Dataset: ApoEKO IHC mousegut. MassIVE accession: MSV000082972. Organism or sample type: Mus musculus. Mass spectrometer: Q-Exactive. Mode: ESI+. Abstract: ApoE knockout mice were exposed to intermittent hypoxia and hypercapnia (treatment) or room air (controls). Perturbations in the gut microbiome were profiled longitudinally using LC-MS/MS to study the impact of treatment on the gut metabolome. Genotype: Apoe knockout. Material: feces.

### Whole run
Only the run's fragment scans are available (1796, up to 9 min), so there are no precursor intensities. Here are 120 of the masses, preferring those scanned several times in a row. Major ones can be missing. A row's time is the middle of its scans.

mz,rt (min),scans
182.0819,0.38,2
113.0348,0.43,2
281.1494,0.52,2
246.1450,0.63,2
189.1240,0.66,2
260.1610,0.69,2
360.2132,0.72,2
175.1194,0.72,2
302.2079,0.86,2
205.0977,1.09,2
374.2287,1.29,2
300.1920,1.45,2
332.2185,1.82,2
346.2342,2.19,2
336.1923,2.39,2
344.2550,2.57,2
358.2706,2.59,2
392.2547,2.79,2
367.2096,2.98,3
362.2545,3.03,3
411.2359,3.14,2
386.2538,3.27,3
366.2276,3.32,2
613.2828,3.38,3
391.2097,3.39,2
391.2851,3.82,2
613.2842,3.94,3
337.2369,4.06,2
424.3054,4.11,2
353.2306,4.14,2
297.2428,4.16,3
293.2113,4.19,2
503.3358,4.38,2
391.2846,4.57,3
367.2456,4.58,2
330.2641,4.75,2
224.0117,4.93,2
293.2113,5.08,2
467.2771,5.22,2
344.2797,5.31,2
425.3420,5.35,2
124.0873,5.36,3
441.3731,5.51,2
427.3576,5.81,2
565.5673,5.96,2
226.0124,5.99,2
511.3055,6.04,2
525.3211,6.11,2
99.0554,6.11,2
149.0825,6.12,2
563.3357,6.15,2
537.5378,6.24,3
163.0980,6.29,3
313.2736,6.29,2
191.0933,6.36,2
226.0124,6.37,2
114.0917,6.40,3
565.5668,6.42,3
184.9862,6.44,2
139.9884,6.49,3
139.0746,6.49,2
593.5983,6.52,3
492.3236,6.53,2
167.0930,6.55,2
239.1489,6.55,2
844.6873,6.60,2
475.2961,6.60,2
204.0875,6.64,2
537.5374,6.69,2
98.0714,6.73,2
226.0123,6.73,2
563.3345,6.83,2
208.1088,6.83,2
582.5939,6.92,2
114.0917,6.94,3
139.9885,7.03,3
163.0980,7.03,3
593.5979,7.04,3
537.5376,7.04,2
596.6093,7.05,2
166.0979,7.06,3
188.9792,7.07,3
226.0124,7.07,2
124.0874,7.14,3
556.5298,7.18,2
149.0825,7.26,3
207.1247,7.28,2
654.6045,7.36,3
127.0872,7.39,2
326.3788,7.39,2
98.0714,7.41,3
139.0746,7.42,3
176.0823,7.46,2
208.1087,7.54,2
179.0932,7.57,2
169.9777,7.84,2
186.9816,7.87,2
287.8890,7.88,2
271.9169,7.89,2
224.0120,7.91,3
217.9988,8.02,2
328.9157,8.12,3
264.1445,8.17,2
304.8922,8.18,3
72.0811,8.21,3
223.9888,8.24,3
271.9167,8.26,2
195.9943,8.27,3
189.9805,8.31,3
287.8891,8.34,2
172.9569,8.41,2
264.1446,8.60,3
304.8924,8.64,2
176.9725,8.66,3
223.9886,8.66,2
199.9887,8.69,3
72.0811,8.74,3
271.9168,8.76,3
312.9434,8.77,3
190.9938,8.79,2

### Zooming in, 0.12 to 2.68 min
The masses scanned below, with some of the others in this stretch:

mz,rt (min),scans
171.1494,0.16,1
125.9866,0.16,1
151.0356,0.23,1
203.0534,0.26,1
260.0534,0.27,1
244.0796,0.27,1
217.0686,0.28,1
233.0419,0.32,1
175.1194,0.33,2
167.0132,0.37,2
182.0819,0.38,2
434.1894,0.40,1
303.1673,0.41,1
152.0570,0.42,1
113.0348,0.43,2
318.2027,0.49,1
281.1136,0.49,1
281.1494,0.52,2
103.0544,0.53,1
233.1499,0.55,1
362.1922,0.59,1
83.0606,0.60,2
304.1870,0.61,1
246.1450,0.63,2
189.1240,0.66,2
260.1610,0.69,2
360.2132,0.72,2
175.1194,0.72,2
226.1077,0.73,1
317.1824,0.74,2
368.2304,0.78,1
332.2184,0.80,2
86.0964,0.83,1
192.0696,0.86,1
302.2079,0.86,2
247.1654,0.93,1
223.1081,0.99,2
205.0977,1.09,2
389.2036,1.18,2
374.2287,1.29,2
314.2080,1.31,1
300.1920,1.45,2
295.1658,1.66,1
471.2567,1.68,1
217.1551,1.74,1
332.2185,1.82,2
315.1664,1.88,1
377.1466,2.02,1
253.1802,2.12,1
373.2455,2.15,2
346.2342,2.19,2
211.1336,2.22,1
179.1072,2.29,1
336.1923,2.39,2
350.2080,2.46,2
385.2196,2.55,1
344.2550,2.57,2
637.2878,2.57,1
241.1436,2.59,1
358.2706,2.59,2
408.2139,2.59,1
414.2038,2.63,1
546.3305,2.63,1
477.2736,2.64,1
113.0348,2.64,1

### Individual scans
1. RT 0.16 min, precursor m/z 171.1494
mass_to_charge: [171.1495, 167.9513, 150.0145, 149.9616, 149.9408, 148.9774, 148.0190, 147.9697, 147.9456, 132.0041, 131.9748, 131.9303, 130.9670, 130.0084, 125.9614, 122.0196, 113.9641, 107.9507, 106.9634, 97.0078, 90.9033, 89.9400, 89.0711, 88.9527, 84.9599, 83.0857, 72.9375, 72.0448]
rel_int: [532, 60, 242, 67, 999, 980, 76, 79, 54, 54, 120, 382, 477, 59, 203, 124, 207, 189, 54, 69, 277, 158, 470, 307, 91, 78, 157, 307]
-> Best ion formula, uncertain: C9H19N2O+. Much of the strong signal is not assigned to this ion.

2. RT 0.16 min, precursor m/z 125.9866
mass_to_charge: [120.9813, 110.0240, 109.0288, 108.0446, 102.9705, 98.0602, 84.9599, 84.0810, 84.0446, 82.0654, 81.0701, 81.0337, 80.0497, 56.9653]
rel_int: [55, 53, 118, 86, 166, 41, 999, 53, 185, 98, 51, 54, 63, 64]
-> Likely calcium adduct ion: CaC3H4NO2+.

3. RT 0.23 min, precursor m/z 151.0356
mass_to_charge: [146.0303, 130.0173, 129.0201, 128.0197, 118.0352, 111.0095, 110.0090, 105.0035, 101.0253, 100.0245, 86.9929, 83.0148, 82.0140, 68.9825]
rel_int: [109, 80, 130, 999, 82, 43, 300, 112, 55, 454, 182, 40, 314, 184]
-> Likely magnesium adduct ion: MgC5H7N2O2+.

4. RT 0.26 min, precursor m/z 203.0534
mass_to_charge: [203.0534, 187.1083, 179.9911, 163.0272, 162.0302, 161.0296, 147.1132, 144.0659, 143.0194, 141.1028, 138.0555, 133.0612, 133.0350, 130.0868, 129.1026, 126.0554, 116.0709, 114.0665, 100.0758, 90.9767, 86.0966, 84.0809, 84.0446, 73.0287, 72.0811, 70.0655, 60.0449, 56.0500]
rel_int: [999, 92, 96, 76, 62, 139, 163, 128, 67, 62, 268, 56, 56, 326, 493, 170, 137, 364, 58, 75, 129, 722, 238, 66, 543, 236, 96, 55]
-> By mass alone: 138.0555 C7H8NO2+, 126.0554 C6H8NO2+, 84.0446 C4H6NO+, 73.0287 C3H5O2+, 60.0449 C2H6NO+, 56.0500 C3H6N+. Commonly read as 84.0446 (glutamate or glutamine fragment), though other structures fit. No confident formula. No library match.

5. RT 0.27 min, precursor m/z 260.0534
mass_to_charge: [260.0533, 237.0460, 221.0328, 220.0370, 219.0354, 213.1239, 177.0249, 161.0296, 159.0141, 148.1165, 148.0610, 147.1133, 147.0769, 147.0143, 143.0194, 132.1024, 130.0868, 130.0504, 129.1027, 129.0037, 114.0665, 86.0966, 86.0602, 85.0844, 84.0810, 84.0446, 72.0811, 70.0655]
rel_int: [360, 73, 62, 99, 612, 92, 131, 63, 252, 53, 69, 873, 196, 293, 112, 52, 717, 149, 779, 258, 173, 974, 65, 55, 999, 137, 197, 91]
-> Best ion formula, uncertain: C8H15KNO6+. Another ion of the same compound would help confirm this.

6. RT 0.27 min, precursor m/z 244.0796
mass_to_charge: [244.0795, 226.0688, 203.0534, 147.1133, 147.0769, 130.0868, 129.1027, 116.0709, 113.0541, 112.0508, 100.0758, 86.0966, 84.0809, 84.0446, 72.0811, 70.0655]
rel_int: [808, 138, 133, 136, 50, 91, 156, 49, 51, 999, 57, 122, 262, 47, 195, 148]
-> Ion C8H15NNaO6+, likely [M+Na]+ of C8H15NO6; structure open.

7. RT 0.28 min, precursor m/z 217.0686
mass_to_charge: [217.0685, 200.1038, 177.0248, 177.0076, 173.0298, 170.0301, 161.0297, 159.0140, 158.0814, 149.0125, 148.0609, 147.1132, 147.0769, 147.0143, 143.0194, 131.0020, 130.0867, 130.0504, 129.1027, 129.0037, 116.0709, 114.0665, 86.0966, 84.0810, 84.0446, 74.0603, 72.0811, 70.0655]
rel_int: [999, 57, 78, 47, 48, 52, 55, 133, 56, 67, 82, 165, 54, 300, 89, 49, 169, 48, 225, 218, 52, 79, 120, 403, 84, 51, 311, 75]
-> By mass alone: 148.0609 C5H10NO4+, 147.0769 C5H11N2O3+, 114.0665 C4H8N3O+, 84.0446 C4H6NO+, 74.0603 C3H8NO+, 70.0655 C4H8N+. Commonly read as 84.0446 (glutamate or glutamine fragment), 70.0655 (proline immonium), though other structures fit. No confident formula. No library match.

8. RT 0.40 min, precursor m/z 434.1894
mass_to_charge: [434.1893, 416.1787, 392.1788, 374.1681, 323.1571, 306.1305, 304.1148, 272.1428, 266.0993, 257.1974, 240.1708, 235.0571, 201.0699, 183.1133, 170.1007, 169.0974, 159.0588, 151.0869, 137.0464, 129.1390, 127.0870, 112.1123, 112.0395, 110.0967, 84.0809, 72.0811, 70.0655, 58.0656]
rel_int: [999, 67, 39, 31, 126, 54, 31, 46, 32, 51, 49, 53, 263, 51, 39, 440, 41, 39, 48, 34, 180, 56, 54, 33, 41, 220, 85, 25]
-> Ion C17H32N5O4S2+, likely [M+H]+ of C17H31N5O4S2; structure open. Likely class: Carboxylic acids and derivatives.
Annotated peaks: 434.1893 C17H32N5O4S2+ precursor; 416.1787 C17H30N5O3S2+ loss of H2O; 392.1788 C15H30N5O3S2+ loss of C2H2O; 374.1681 C15H28N5O2S2+ loss of C2H4O2; 323.1571 C12H27N4O2S2+; 306.1305 C12H24N3O2S2+; 304.1148 C12H22N3O2S2+; 272.1428 C12H22N3O2S+; 266.0993 C9H20N3O2S2+; 257.1974 C12H25N4O2+; 240.1708 C12H22N3O2+; 235.0571 C8H15N2O2S2+; 183.1133 C9H15N2O2+; 169.0974 C8H13N2O2+; 159.0588 C6H11N2OS+; 151.0869 C8H11N2O+; 129.1390 C7H17N2+; 127.0870 C6H11N2O+; 112.1123 C7H14N+; 112.0395 C5H6NO2+; 110.0967 C7H12N+; 84.0809 C5H10N+; 72.0811 C4H10N+; 70.0655 C4H8N+; 58.0656 C3H8N+

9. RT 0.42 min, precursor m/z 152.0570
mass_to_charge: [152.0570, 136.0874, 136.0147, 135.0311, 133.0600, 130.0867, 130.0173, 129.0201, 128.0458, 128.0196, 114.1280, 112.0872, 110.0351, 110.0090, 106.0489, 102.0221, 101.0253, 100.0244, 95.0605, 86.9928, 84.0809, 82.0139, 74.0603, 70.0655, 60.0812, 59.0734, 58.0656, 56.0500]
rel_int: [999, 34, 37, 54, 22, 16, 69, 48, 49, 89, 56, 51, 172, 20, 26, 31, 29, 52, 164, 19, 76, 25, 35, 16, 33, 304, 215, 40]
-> Ion formula C5H6N5O+; adduct and structure open. This scan alone may not settle the call.

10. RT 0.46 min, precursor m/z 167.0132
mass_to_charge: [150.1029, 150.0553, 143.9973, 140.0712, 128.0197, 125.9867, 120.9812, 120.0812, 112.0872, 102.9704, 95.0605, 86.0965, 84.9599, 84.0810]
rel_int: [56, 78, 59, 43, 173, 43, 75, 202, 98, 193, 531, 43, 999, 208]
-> Likely calcium adduct ion: CaC5H7N2O2+. This scan alone may not settle the call.

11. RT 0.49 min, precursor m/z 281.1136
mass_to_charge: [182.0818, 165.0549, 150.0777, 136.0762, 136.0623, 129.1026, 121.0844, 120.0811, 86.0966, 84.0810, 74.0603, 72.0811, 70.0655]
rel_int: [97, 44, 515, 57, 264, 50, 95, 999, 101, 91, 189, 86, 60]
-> Likely H-phe-asp-oh, NC(Cc1ccccc1)C(=O)NC(CC(=O)O)C(=O)O or a close isomer (C13H16N2O5, [M+H]+).
Annotated peaks: 182.0818 C9H12NO3+ loss of C4H5NO2; 165.0549 C9H9O3+; 136.0762 C8H10NO+; 129.1026 C6H13N2O+; 120.0811 C8H10N+; 86.0966 C5H12N+; 84.0810 C5H10N+; 74.0603 C3H8NO+; 72.0811 C4H10N+; 70.0655 C4H8N+

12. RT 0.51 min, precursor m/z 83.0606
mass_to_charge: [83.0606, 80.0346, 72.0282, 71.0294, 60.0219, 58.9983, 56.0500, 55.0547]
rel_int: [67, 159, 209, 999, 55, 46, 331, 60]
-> Ion C4H7N2+, likely [M+H]+ of C4H6N2; structure open. Much of the strong signal is not assigned to this ion.

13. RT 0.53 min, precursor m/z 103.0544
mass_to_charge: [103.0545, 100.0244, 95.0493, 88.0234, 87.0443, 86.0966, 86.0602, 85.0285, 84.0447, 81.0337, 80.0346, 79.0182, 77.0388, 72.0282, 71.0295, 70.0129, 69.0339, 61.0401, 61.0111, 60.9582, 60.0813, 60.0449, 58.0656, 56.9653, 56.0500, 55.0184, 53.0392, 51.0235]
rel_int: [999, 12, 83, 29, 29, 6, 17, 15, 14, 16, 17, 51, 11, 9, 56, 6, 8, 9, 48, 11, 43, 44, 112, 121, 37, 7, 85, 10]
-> Best ion formula, uncertain: C8H7+. Another ion of the same compound would help confirm this.

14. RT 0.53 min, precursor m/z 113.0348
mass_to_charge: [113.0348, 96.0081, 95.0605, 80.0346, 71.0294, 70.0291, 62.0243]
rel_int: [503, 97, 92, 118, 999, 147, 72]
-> Ion C4H5N2O2+, likely [M+H]+ of C4H4N2O2; structure open. Much of the strong signal is not assigned to this ion.

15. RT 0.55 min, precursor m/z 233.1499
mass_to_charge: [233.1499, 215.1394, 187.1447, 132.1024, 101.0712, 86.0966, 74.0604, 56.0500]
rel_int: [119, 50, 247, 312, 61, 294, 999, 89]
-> Ion C10H21N2O4+, likely [M+H]+ of C10H20N2O4; structure open. Likely class: Carboxylic acids and derivatives.
Annotated peaks: 233.1499 C10H21N2O4+ precursor; 215.1394 C10H19N2O3+ loss of H2O; 187.1447 C9H19N2O2+ loss of CH2O2; 132.1024 C6H14NO2+; 101.0712 C4H9N2O+; 86.0966 C5H12N+; 74.0604 C3H8NO+; 56.0500 C3H6N+

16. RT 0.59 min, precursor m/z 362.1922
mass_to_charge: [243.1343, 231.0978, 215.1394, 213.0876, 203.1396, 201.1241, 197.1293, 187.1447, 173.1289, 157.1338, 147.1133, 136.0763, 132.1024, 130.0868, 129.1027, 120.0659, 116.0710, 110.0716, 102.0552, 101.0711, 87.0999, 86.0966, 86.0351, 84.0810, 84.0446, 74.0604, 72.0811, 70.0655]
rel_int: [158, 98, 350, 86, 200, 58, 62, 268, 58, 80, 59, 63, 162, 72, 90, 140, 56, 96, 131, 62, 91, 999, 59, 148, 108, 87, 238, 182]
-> Ion C15H28N3O7+, likely [M+H]+ of C15H27N3O7; structure open.
Annotated peaks: 243.1343 C11H19N2O4+; 231.0978 C9H15N2O5+; 215.1394 C10H19N2O3+; 213.0876 C9H13N2O4+; 203.1396 C9H19N2O3+; 201.1241 C9H17N2O3+; 197.1293 C10H17N2O2+; 187.1447 C9H19N2O2+; 173.1289 C8H17N2O2+; 157.1338 C8H17N2O+; 147.1133 C6H15N2O2+; 136.0763 C8H10NO+; 132.1024 C6H14NO2+; 130.0868 C6H12NO2+; 129.1027 C6H13N2O+; 120.0659 C4H10NO3+; 116.0710 C5H10NO2+; 110.0716 C5H8N3+; 102.0552 C4H8NO2+; 101.0711 C4H9N2O+; 86.0966 C5H12N+; 84.0810 C5H10N+; 84.0446 C4H6NO+; 74.0604 C3H8NO+; 72.0811 C4H10N+; 70.0655 C4H8N+
Chance of each structure for C15H27N3O7 [M+H]+: Leu-Glu-Thr, CC(C)CC(N)C(=O)NC(CCC(=O)O)C(=O)NC(C(=O)O)C(C)O (0.09); Ile-Glu-Thr, CCC(C)C(N)C(=O)NC(CCC(=O)O)C(=O)NC(C(=O)O)C(C)O (0.05); Leu-Thr-Glu, CC(C)CC(N)C(=O)NC(C(=O)NC(CCC(=O)O)C(=O)O)C(C)O (0.04); not listed (0.82)

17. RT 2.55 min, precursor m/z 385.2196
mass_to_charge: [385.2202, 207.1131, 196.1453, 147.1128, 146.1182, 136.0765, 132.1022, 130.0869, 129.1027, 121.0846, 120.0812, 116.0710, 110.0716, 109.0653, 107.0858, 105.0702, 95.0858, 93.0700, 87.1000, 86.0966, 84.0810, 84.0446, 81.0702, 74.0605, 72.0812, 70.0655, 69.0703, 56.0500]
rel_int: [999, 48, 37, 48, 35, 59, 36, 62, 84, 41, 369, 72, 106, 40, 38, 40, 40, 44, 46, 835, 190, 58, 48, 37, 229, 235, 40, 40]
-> By mass alone: 147.1128 C6H15N2O2+, 136.0765 C8H10NO+, 130.0869 C6H12NO2+, 129.1027 C6H13N2O+, 120.0812 C8H10N+, 116.0710 C5H10NO2+, 110.0716 C5H8N3+, 93.0700 C7H9+, 86.0966 C5H12N+, 84.0810 C5H10N+, 84.0446 C4H6NO+, 81.0702 C6H9+, 72.0812 C4H10N+, 70.0655 C4H8N+. Commonly read as 120.0812 (phenylalanine immonium), 86.0966 (leucine or isoleucine immonium), 84.0810 (lysine or pipecolate immonium), though other structures fit. Tentative formulas, best first: C16H29N6O5+, score 0.26. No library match.

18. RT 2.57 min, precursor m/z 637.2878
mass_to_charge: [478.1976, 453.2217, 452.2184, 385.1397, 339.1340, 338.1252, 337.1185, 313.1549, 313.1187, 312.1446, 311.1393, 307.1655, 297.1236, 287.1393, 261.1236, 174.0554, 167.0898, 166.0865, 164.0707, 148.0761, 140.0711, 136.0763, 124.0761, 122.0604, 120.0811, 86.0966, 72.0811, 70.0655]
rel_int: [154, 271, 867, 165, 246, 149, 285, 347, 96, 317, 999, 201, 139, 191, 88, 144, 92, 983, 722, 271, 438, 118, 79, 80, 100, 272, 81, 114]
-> Best ion formula, uncertain: C33H41N4O9+.
Annotated peaks: 478.1976 C26H28N3O6+; 452.2184 C25H30N3O5+; 385.1397 C20H21N2O6+; 339.1340 C19H19N2O4+; 338.1252 C16H20NO7+; 337.1185 C19H17N2O4+; 313.1549 C18H21N2O3+; 313.1187 C17H17N2O4+; 311.1393 C18H19N2O3+; 307.1655 C16H23N2O4+; 297.1236 C17H17N2O3+; 287.1393 C16H19N2O3+; 261.1236 C14H17N2O3+; 174.0554 C10H8NO2+; 166.0865 C9H12NO2+; 164.0707 C9H10NO2+; 148.0761 C9H10NO+; 140.0711 C7H10NO2+; 136.0763 C8H10NO+; 124.0761 C7H10NO+; 122.0604 C7H8NO+; 120.0811 C8H10N+; 86.0966 C5H12N+; 72.0811 C4H10N+; 70.0655 C4H8N+

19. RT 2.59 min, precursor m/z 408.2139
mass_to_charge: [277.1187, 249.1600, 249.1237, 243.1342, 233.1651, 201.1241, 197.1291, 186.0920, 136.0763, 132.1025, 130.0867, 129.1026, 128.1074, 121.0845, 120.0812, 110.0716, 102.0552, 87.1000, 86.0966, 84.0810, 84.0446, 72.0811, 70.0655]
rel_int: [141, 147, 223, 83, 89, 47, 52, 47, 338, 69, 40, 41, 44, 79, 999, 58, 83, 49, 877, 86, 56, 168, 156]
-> Ion C20H30N3O6+, likely [M+H]+ of C20H29N3O6; structure open. Likely class: Polypeptides.
Annotated peaks: 277.1187 C14H17N2O4+; 249.1600 C14H21N2O2+; 249.1237 C13H17N2O3+; 243.1342 C11H19N2O4+; 233.1651 C14H21N2O+; 201.1241 C9H17N2O3+; 197.1291 C10H17N2O2+; 186.0920 C12H12NO+; 136.0763 C8H10NO+; 132.1025 C6H14NO2+; 130.0867 C6H12NO2+; 129.1026 C6H13N2O+; 128.1074 C7H14NO+; 120.0812 C8H10N+; 110.0716 C5H8N3+; 102.0552 C4H8NO2+; 86.0966 C5H12N+; 84.0810 C5H10N+; 84.0446 C4H6NO+; 72.0811 C4H10N+; 70.0655 C4H8N+
Chance of each structure for C20H29N3O6 [M+H]+: Glu-Leu-Phe, CC(C)CC(NC(=O)C(N)CCC(=O)O)C(=O)NC(Cc1ccccc1)C(=O)O (0.08); Glu-Ile-Phe, CCC(C)C(NC(=O)C(N)CCC(=O)O)C(=O)NC(Cc1ccccc1)C(=O)O (0.03); not listed (0.89)

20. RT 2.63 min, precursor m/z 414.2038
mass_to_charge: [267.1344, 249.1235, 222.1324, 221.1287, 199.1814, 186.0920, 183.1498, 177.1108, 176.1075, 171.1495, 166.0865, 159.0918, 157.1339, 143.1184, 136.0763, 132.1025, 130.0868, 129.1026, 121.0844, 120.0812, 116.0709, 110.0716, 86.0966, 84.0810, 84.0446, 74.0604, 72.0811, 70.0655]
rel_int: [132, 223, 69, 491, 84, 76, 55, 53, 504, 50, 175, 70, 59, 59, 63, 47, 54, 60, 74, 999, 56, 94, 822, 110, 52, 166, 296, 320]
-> Tentatively Phe-Thr-Phe, CC(O)C(NC(=O)C(N)Cc1ccccc1)C(=O)NC(Cc1ccccc1)C(=O)O or a related isomer (C22H27N3O5, [M+H]+). Likely class: Polypeptides.
Annotated peaks: 267.1344 C13H19N2O4+; 249.1235 C13H17N2O3+; 221.1287 C12H17N2O2+; 186.0920 C12H12NO+; 183.1498 C10H19N2O+; 176.1075 C11H14NO+; 171.1495 C9H19N2O+; 166.0865 C9H12NO2+; 159.0918 C10H11N2+; 157.1339 C8H17N2O+; 143.1184 C7H15N2O+; 136.0763 C8H10NO+; 132.1025 C6H14NO2+; 130.0868 C6H12NO2+; 129.1026 C6H13N2O+; 120.0812 C8H10N+; 116.0709 C5H10NO2+; 110.0716 C5H8N3+; 86.0966 C5H12N+; 84.0810 C5H10N+; 84.0446 C4H6NO+; 74.0604 C3H8NO+; 72.0811 C4H10N+; 70.0655 C4H8N+
Chance of each structure for C22H27N3O5 [M+H]+: Phe-Thr-Phe, CC(O)C(NC(=O)C(N)Cc1ccccc1)C(=O)NC(Cc1ccccc1)C(=O)O (0.11); Thr-Phe-Phe, CC(O)C(N)C(=O)NC(Cc1ccccc1)C(=O)NC(Cc1ccccc1)C(=O)O (0.03); not listed (0.86)

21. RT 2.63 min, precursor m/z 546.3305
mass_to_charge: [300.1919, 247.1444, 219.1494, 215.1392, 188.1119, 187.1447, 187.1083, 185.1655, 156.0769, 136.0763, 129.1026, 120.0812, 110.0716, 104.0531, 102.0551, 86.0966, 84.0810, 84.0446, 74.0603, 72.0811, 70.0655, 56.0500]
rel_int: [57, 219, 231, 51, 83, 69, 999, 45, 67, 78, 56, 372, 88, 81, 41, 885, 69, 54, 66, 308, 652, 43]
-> Ion C28H44N5O6+, likely [M+H]+ of C28H43N5O6; structure open. Likely class: Polypeptides.
Annotated peaks: 300.1919 C14H26N3O4+; 247.1444 C14H19N2O2+; 219.1494 C13H19N2O+; 215.1392 C10H19N2O3+; 187.1447 C9H19N2O2+; 187.1083 C8H15N2O3+; 185.1655 C10H21N2O+; 156.0769 C6H10N3O2+; 136.0763 C8H10NO+; 129.1026 C6H13N2O+; 120.0812 C8H10N+; 110.0716 C5H8N3+; 102.0551 C4H8NO2+; 86.0966 C5H12N+; 84.0810 C5H10N+; 84.0446 C4H6NO+; 74.0603 C3H8NO+; 72.0811 C4H10N+; 70.0655 C4H8N+; 56.0500 C3H6N+

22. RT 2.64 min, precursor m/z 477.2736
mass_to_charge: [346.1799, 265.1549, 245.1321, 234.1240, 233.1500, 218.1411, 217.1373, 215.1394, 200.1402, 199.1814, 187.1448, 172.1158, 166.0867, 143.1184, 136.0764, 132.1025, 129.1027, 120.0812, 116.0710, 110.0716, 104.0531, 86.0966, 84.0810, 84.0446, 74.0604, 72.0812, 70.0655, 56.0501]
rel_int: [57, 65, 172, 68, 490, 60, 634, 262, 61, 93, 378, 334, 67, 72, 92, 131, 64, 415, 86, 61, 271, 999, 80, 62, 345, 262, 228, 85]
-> Tentatively CCC(C)C(NC(=O)C(N)CCSC)C(=O)NC(C(=O)NC(CC(C)C)C(=O)O)C(C)O or a related isomer (C21H40N4O6S, [M+H]+). Likely class: Carboxylic acids and derivatives.
Annotated peaks: 346.1799 C15H28N3O4S+; 265.1549 C14H21N2O3+; 245.1321 C11H21N2O2S+; 234.1240 C12H16N3O2+; 233.1500 C10H21N2O4+; 217.1373 C10H21N2OS+; 215.1394 C10H19N2O3+; 200.1402 C9H18N3O2+; 199.1814 C11H23N2O+; 187.1448 C9H19N2O2+; 172.1158 C9H18NS+; 166.0867 C9H12NO2+; 143.1184 C7H15N2O+; 136.0764 C8H10NO+; 132.1025 C6H14NO2+; 129.1027 C6H13N2O+; 120.0812 C8H10N+; 116.0710 C5H10NO2+; 110.0716 C5H8N3+; 104.0531 C4H10NS+; 86.0966 C5H12N+; 84.0810 C5H10N+; 84.0446 C4H6NO+; 74.0604 C3H8NO+; 72.0812 C4H10N+; 70.0655 C4H8N+; 56.0501 C3H6N+

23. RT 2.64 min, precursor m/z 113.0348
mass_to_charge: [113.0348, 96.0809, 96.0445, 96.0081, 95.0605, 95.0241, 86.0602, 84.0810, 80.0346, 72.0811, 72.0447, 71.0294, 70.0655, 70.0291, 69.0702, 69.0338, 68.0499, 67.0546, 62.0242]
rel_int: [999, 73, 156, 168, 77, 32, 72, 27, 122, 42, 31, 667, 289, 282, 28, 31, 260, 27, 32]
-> Ion formula C4H5N2O2+; adduct and structure open.

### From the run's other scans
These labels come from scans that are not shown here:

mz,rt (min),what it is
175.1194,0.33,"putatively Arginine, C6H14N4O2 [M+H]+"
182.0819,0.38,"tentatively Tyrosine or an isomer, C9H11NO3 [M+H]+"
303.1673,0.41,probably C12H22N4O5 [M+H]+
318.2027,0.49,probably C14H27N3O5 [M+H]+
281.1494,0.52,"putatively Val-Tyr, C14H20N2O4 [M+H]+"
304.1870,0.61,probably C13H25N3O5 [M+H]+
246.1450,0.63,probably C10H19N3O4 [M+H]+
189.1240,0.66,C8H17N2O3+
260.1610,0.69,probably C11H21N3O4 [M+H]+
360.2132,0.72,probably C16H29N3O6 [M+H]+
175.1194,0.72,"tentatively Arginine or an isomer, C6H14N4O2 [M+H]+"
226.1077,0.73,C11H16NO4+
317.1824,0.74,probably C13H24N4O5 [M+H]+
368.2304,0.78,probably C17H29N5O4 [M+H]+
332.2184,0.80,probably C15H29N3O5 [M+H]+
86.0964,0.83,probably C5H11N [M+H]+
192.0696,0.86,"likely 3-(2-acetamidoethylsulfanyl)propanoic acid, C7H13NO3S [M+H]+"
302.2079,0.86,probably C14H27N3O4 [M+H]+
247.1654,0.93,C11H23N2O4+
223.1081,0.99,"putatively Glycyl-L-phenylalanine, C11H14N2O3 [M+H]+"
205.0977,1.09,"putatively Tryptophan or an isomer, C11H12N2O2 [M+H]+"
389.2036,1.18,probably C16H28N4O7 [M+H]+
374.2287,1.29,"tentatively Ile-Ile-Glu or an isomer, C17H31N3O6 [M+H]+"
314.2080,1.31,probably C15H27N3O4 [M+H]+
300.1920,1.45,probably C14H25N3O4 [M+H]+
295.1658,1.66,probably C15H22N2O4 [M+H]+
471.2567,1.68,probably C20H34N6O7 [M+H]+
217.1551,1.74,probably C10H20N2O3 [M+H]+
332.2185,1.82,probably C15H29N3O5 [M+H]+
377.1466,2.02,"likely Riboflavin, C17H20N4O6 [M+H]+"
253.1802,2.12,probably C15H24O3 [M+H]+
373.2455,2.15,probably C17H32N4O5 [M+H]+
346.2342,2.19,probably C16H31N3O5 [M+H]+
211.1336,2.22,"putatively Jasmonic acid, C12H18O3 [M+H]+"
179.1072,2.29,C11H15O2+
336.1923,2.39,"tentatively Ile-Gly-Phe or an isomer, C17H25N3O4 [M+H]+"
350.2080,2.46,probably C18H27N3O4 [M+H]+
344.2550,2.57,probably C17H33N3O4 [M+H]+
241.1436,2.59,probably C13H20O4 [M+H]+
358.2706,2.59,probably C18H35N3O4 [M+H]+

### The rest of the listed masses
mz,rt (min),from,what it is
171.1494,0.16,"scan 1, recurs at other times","tentatively C9H19N2O+ (the spectrum may be mixed) (perhaps background, or a peak's tail)"
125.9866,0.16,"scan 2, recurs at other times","probably a calcium adduct ion (perhaps background, or a peak's tail)"
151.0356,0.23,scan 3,probably a magnesium adduct ion
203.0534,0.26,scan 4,not assigned
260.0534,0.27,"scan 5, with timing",probably [M+K]+ of the molecule that gives 244.0796 (C8H15NO6)
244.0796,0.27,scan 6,probably C8H15NO6 [M+Na]+
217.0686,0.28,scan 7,not assigned
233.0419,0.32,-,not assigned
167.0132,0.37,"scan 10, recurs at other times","probably a calcium adduct ion (perhaps background, or a peak's tail)"
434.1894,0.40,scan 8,probably C17H31N5O4S2 [M+H]+
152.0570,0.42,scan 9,probably C5H6N5O+
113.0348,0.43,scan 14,probably C4H4N2O2 [M+H]+ (the spectrum may be mixed)
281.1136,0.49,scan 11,"likely H-phe-asp-oh or an isomer, C13H16N2O5 [M+H]+"
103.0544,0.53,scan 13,tentatively C8H7+
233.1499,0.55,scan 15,probably C10H20N2O4 [M+H]+
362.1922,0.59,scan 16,probably C15H27N3O7 [M+H]+
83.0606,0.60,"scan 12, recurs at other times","probably C4H6N2 [M+H]+ (the spectrum may be mixed) (perhaps background, or a peak's tail)"
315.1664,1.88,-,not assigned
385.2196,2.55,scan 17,not assigned
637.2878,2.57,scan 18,tentatively C33H41N4O9+
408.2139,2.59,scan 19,probably C20H29N3O6 [M+H]+
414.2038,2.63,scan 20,"tentatively Phe-Thr-Phe or an isomer, C22H27N3O5 [M+H]+"
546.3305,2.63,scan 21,probably C28H43N5O6 [M+H]+
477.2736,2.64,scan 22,"tentatively CCC(C)C(NC(=O)C(N)CCSC)C(=O)NC(C(=O)NC(CC(C)C)C(=O)O)C(C)O or an isomer, C21H40N4O6S [M+H]+"
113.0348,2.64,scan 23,probably C4H5N2O2+

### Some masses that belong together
- At 0.27 min, 2 masses probably come from one molecule, C8H15NO6: 244.0796 [M+Na]+ and 260.0534 [M+K]+.